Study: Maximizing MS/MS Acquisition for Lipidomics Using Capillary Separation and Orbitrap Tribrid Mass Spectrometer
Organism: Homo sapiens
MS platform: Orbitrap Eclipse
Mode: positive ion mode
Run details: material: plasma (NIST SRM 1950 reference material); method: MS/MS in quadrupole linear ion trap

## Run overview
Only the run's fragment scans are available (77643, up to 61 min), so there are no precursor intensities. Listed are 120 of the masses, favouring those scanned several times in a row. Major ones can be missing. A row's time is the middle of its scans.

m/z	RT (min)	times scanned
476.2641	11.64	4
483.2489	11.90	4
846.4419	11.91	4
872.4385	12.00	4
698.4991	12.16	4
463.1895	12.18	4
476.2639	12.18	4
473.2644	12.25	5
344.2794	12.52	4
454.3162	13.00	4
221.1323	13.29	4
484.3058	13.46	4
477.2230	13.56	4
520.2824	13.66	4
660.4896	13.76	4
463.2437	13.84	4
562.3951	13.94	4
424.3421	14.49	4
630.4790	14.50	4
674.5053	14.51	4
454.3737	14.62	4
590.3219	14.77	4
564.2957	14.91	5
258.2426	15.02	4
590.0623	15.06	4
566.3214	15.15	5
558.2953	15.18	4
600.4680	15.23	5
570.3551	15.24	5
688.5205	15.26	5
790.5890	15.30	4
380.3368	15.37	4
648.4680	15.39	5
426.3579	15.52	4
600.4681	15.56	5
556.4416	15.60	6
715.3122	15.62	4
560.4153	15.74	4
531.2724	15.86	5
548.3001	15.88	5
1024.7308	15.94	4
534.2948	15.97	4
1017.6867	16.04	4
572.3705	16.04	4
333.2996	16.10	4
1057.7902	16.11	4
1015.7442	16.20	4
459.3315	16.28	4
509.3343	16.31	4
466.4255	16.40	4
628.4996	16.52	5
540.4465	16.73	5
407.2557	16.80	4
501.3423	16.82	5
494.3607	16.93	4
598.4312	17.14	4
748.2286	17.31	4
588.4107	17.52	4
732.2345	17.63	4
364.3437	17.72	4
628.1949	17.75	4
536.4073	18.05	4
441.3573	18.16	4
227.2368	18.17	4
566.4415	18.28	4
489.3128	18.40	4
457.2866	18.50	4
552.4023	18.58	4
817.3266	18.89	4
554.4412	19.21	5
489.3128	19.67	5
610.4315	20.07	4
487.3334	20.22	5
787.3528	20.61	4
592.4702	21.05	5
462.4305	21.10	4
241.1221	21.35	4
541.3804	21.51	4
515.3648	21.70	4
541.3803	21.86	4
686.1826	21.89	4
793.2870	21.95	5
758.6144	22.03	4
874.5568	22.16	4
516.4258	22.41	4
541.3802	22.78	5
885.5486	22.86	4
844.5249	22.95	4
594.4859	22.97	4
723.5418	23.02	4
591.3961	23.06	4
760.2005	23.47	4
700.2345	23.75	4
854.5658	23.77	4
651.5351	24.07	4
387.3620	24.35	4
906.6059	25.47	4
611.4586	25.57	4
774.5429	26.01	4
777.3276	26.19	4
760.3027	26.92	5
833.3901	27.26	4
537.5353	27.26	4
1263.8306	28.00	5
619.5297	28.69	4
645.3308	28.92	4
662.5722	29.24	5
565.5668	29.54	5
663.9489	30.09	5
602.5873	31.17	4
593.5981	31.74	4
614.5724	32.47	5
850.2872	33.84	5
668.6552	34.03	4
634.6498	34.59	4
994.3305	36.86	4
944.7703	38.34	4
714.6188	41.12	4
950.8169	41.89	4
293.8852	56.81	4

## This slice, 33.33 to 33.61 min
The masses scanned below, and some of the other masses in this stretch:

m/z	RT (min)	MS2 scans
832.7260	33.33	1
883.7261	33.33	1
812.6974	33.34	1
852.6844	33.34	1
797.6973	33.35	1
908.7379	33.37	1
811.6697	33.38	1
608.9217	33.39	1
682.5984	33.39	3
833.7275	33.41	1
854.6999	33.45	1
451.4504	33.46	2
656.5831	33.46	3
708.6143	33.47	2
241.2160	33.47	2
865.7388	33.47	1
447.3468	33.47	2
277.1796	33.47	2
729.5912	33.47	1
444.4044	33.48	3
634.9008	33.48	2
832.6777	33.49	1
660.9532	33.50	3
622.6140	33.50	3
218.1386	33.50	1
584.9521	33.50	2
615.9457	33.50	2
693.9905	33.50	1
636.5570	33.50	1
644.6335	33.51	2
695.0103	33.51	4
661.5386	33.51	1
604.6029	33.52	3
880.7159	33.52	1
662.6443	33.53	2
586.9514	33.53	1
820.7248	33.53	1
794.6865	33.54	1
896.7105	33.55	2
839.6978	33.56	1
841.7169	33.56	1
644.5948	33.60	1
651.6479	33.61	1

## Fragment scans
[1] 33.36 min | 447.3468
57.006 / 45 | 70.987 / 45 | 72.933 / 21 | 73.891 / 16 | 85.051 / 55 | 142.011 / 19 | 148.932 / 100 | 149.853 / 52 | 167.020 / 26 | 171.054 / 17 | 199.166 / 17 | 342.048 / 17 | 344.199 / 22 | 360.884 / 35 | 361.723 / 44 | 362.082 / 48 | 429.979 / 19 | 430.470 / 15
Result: Tentative composition C28H47O4+. Some main peaks are unassigned, so the spectrum may be mixed.

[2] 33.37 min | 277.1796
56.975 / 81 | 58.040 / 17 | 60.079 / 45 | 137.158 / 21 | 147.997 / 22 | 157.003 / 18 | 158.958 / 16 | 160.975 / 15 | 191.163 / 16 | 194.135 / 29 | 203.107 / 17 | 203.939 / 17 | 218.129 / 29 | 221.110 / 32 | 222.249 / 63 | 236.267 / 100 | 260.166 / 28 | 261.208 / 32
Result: Tentative composition C17H25O3+. Some main peaks are unassigned, so the spectrum may be mixed.

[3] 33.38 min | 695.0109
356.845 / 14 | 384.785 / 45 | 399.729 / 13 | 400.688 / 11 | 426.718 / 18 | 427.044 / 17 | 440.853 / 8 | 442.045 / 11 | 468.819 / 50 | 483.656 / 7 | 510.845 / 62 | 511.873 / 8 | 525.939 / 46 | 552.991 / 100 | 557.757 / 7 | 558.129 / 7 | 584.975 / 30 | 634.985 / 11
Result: Likely inorganic or metal-containing ion. (p = 0.65)

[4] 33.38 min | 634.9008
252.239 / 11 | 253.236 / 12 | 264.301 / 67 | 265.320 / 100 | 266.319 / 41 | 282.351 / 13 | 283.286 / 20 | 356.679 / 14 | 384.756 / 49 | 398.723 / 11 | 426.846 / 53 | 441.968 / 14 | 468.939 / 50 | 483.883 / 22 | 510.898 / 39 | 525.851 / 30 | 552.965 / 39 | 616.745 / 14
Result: Likely inorganic or metal-containing ion. (p = 0.65)

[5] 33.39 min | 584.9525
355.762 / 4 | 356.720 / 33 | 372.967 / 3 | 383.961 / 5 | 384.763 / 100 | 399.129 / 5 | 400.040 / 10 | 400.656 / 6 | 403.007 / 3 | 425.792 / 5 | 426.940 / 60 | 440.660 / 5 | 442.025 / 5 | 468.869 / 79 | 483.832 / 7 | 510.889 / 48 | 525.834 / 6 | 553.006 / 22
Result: Likely inorganic or metal-containing ion. (p = 0.65)

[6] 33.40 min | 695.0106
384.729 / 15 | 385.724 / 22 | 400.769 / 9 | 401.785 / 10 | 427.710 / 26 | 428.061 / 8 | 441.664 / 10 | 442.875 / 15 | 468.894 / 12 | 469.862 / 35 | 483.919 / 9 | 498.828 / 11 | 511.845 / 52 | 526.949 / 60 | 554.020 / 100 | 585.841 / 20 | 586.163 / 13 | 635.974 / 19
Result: Likely inorganic or metal-containing ion. (p = 0.65)

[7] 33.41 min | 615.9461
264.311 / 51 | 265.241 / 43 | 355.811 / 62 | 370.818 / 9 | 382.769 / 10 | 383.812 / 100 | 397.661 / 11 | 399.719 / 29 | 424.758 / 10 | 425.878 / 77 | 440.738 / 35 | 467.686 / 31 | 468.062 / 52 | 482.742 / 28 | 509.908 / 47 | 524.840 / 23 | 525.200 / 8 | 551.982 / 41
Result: Likely inorganic or metal-containing ion. (p = 0.65)

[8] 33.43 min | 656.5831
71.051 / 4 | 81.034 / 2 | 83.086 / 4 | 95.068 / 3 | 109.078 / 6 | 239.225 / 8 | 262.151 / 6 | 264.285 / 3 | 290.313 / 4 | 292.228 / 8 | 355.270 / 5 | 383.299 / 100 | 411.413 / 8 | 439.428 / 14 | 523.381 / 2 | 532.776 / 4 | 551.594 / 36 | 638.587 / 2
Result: Tentative composition C39H78NO6+. A better scan would help confirm this. Some main peaks are unassigned, so the spectrum may be mixed.

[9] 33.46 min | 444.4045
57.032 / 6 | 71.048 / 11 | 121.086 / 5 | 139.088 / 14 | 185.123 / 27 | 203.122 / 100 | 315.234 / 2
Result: The ion is C26H54NO4+. A better scan would help confirm this. Some main peaks are unassigned, so the spectrum may be mixed.

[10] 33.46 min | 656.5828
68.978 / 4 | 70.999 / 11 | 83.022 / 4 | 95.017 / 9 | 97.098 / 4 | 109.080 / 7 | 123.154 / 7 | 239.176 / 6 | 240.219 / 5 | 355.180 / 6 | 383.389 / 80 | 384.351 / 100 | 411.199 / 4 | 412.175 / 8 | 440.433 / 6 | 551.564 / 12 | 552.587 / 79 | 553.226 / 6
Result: Tentative composition C39H78NO6+.

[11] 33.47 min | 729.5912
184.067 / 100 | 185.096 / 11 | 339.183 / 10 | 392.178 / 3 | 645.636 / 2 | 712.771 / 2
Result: Tentative composition C41H82N2O6P+. Some main peaks are unassigned, so the spectrum may be mixed.

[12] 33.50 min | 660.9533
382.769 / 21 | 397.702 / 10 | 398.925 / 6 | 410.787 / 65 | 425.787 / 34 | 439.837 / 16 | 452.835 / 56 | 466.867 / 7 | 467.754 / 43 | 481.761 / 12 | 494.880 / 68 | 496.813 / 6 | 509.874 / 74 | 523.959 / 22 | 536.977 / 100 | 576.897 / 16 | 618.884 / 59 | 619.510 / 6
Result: Likely inorganic or metal-containing ion. (p = 0.65)

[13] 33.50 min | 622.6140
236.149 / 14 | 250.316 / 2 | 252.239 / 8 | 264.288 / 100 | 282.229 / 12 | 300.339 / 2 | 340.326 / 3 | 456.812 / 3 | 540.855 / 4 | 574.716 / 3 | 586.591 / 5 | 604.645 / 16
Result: The ion is C40H80NO3+. A better scan would help confirm this. Some main peaks are unassigned, so the spectrum may be mixed.

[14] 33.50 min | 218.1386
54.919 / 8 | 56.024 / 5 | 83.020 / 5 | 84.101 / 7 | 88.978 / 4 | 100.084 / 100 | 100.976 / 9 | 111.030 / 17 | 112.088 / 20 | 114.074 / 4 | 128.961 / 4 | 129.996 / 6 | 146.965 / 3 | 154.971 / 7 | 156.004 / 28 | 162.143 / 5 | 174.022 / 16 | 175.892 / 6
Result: Tentative composition C10H20NO4+. Some main peaks are unassigned, so the spectrum may be mixed.

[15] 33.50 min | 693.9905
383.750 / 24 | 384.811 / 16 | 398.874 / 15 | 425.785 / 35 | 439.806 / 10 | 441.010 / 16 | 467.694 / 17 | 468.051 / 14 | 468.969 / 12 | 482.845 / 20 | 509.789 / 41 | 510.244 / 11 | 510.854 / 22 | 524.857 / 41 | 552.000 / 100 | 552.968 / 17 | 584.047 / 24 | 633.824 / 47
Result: Likely inorganic or metal-containing ion. (p = 0.65)

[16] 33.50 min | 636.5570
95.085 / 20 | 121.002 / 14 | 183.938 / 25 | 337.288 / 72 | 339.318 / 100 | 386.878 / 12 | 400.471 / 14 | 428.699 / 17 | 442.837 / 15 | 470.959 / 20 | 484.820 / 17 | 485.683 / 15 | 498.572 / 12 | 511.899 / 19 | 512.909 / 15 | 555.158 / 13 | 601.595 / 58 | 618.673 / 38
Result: Tentative composition C39H74NO5+. Some main peaks are unassigned, so the spectrum may be mixed.

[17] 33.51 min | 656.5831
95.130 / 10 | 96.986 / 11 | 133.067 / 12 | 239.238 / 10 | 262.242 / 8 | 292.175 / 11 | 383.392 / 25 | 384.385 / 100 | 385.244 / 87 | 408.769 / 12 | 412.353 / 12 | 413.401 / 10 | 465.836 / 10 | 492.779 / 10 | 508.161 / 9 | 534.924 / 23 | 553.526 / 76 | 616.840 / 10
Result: The ion is C39H78NO6+. A better scan would help confirm this.

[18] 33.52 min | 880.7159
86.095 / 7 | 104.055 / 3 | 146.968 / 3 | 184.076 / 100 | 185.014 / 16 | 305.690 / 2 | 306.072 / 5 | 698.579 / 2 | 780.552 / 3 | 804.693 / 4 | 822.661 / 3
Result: Ion C52H99NO7P+, likely [M+H]+ of C52H98NO7P; structure open. (p = 1.00). Class: Glycerophospholipids.
Fragment ions:
306.072 C11H17NO7P+
184.076 C12H10NO+

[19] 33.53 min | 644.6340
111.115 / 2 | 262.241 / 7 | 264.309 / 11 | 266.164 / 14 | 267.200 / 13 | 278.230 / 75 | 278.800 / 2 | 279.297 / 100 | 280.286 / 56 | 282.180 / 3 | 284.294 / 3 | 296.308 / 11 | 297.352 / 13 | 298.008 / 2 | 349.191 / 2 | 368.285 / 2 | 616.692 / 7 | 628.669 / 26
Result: The ion is C43H82NO2+. A better scan would help confirm this. Some main peaks are unassigned, so the spectrum may be mixed.

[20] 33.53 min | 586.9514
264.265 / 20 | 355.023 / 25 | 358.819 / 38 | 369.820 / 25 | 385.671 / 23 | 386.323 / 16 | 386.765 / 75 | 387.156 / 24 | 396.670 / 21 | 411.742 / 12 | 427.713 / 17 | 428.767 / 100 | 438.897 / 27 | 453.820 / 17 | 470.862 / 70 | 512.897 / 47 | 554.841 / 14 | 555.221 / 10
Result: Likely inorganic or metal-containing ion. (p = 0.65)

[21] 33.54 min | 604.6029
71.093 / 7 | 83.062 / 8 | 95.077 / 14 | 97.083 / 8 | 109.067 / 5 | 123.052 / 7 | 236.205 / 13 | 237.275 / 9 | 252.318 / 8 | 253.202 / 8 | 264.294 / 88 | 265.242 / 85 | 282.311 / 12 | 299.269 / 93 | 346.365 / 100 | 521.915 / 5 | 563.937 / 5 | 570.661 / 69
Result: The ion is C40H78NO2+. A better scan would help confirm this. Some main peaks are unassigned, so the spectrum may be mixed.

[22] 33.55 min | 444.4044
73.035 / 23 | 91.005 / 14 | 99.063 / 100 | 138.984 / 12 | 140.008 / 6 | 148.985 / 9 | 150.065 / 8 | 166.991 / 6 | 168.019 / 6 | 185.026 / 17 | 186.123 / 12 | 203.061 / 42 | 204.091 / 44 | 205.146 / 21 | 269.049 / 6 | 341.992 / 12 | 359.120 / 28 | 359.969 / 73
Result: Tentative composition C26H54NO4+. Some main peaks are unassigned, so the spectrum may be mixed.

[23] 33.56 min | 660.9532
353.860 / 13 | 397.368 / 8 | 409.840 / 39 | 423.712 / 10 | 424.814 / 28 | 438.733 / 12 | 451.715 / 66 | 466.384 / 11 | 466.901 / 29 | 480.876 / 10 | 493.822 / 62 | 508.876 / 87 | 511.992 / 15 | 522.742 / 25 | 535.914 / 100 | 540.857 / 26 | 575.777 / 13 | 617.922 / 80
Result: Likely inorganic or metal-containing ion. (p = 0.65)

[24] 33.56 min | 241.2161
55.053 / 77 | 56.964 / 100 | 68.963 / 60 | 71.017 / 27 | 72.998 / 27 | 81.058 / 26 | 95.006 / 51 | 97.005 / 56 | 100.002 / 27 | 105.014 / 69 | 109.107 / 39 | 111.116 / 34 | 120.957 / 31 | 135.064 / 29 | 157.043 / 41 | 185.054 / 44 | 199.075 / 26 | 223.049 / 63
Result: Tentative composition C15H29O2+. Some main peaks are unassigned, so the spectrum may be mixed.

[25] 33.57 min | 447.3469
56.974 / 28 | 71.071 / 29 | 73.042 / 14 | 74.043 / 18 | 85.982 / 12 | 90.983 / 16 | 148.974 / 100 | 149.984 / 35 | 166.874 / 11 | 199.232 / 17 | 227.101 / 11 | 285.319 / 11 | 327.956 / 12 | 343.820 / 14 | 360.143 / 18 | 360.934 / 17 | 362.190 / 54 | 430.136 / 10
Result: Tentative composition C28H47O4+. Some main peaks are unassigned, so the spectrum may be mixed.

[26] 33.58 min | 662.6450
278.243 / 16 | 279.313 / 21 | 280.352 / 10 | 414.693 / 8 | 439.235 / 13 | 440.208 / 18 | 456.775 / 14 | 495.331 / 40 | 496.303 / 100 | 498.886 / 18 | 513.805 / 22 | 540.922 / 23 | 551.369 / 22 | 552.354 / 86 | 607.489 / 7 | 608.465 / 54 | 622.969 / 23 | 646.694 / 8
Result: The ion is C43H84NO3+. A better scan would help confirm this. Some main peaks are unassigned, so the spectrum may be mixed.

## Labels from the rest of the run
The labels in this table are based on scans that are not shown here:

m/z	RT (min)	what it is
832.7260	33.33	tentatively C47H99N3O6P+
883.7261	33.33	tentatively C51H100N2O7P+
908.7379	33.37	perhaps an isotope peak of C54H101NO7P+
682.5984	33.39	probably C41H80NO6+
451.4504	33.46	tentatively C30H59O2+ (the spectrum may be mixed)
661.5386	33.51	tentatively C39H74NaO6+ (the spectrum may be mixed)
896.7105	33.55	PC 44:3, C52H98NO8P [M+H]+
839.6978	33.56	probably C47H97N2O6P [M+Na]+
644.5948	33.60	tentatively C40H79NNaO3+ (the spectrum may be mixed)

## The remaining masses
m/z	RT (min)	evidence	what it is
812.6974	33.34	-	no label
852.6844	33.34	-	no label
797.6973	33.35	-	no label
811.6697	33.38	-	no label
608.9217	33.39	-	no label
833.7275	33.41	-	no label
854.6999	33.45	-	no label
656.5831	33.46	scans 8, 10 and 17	tentatively C39H78NO6+ (the spectrum may be mixed)
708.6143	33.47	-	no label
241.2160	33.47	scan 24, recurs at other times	tentatively C15H29O2+ (the spectrum may be mixed) (perhaps background, or a peak's tail)
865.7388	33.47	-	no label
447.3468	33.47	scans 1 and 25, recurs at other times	tentatively C28H47O4+ (the spectrum may be mixed) (perhaps background, or a peak's tail)
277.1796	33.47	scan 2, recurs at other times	tentatively C17H25O3+ (the spectrum may be mixed) (perhaps background, or a peak's tail)
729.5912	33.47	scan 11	tentatively C41H82N2O6P+ (the spectrum may be mixed)
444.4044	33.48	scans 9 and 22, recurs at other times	probably C26H54NO4+ (the spectrum may be mixed) (perhaps background, or a peak's tail)
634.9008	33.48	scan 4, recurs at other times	probably an inorganic or metal-containing ion (perhaps background, or a peak's tail)
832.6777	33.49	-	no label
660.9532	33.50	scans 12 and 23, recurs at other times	probably an inorganic or metal-containing ion (perhaps background, or a peak's tail)
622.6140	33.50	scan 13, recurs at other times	probably C40H80NO3+ (the spectrum may be mixed) (perhaps background, or a peak's tail)
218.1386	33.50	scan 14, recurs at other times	tentatively C10H20NO4+ (the spectrum may be mixed) (perhaps background, or a peak's tail)
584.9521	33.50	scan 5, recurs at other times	probably an inorganic or metal-containing ion (perhaps background, or a peak's tail)
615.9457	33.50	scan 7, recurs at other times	probably an inorganic or metal-containing ion (perhaps background, or a peak's tail)
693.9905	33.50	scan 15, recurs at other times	probably an inorganic or metal-containing ion (perhaps background, or a peak's tail)
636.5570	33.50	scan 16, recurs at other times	tentatively C39H74NO5+ (the spectrum may be mixed) (perhaps background, or a peak's tail)
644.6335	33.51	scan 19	probably C43H82NO2+ (the spectrum may be mixed)
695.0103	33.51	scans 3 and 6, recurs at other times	probably an inorganic or metal-containing ion (perhaps background, or a peak's tail)
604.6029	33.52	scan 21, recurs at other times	probably C40H78NO2+ (the spectrum may be mixed) (perhaps background, or a peak's tail)
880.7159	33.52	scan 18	probably C52H98NO7P [M+H]+
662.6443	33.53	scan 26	probably C43H84NO3+ (the spectrum may be mixed)
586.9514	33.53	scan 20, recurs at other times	probably an inorganic or metal-containing ion (perhaps background, or a peak's tail)
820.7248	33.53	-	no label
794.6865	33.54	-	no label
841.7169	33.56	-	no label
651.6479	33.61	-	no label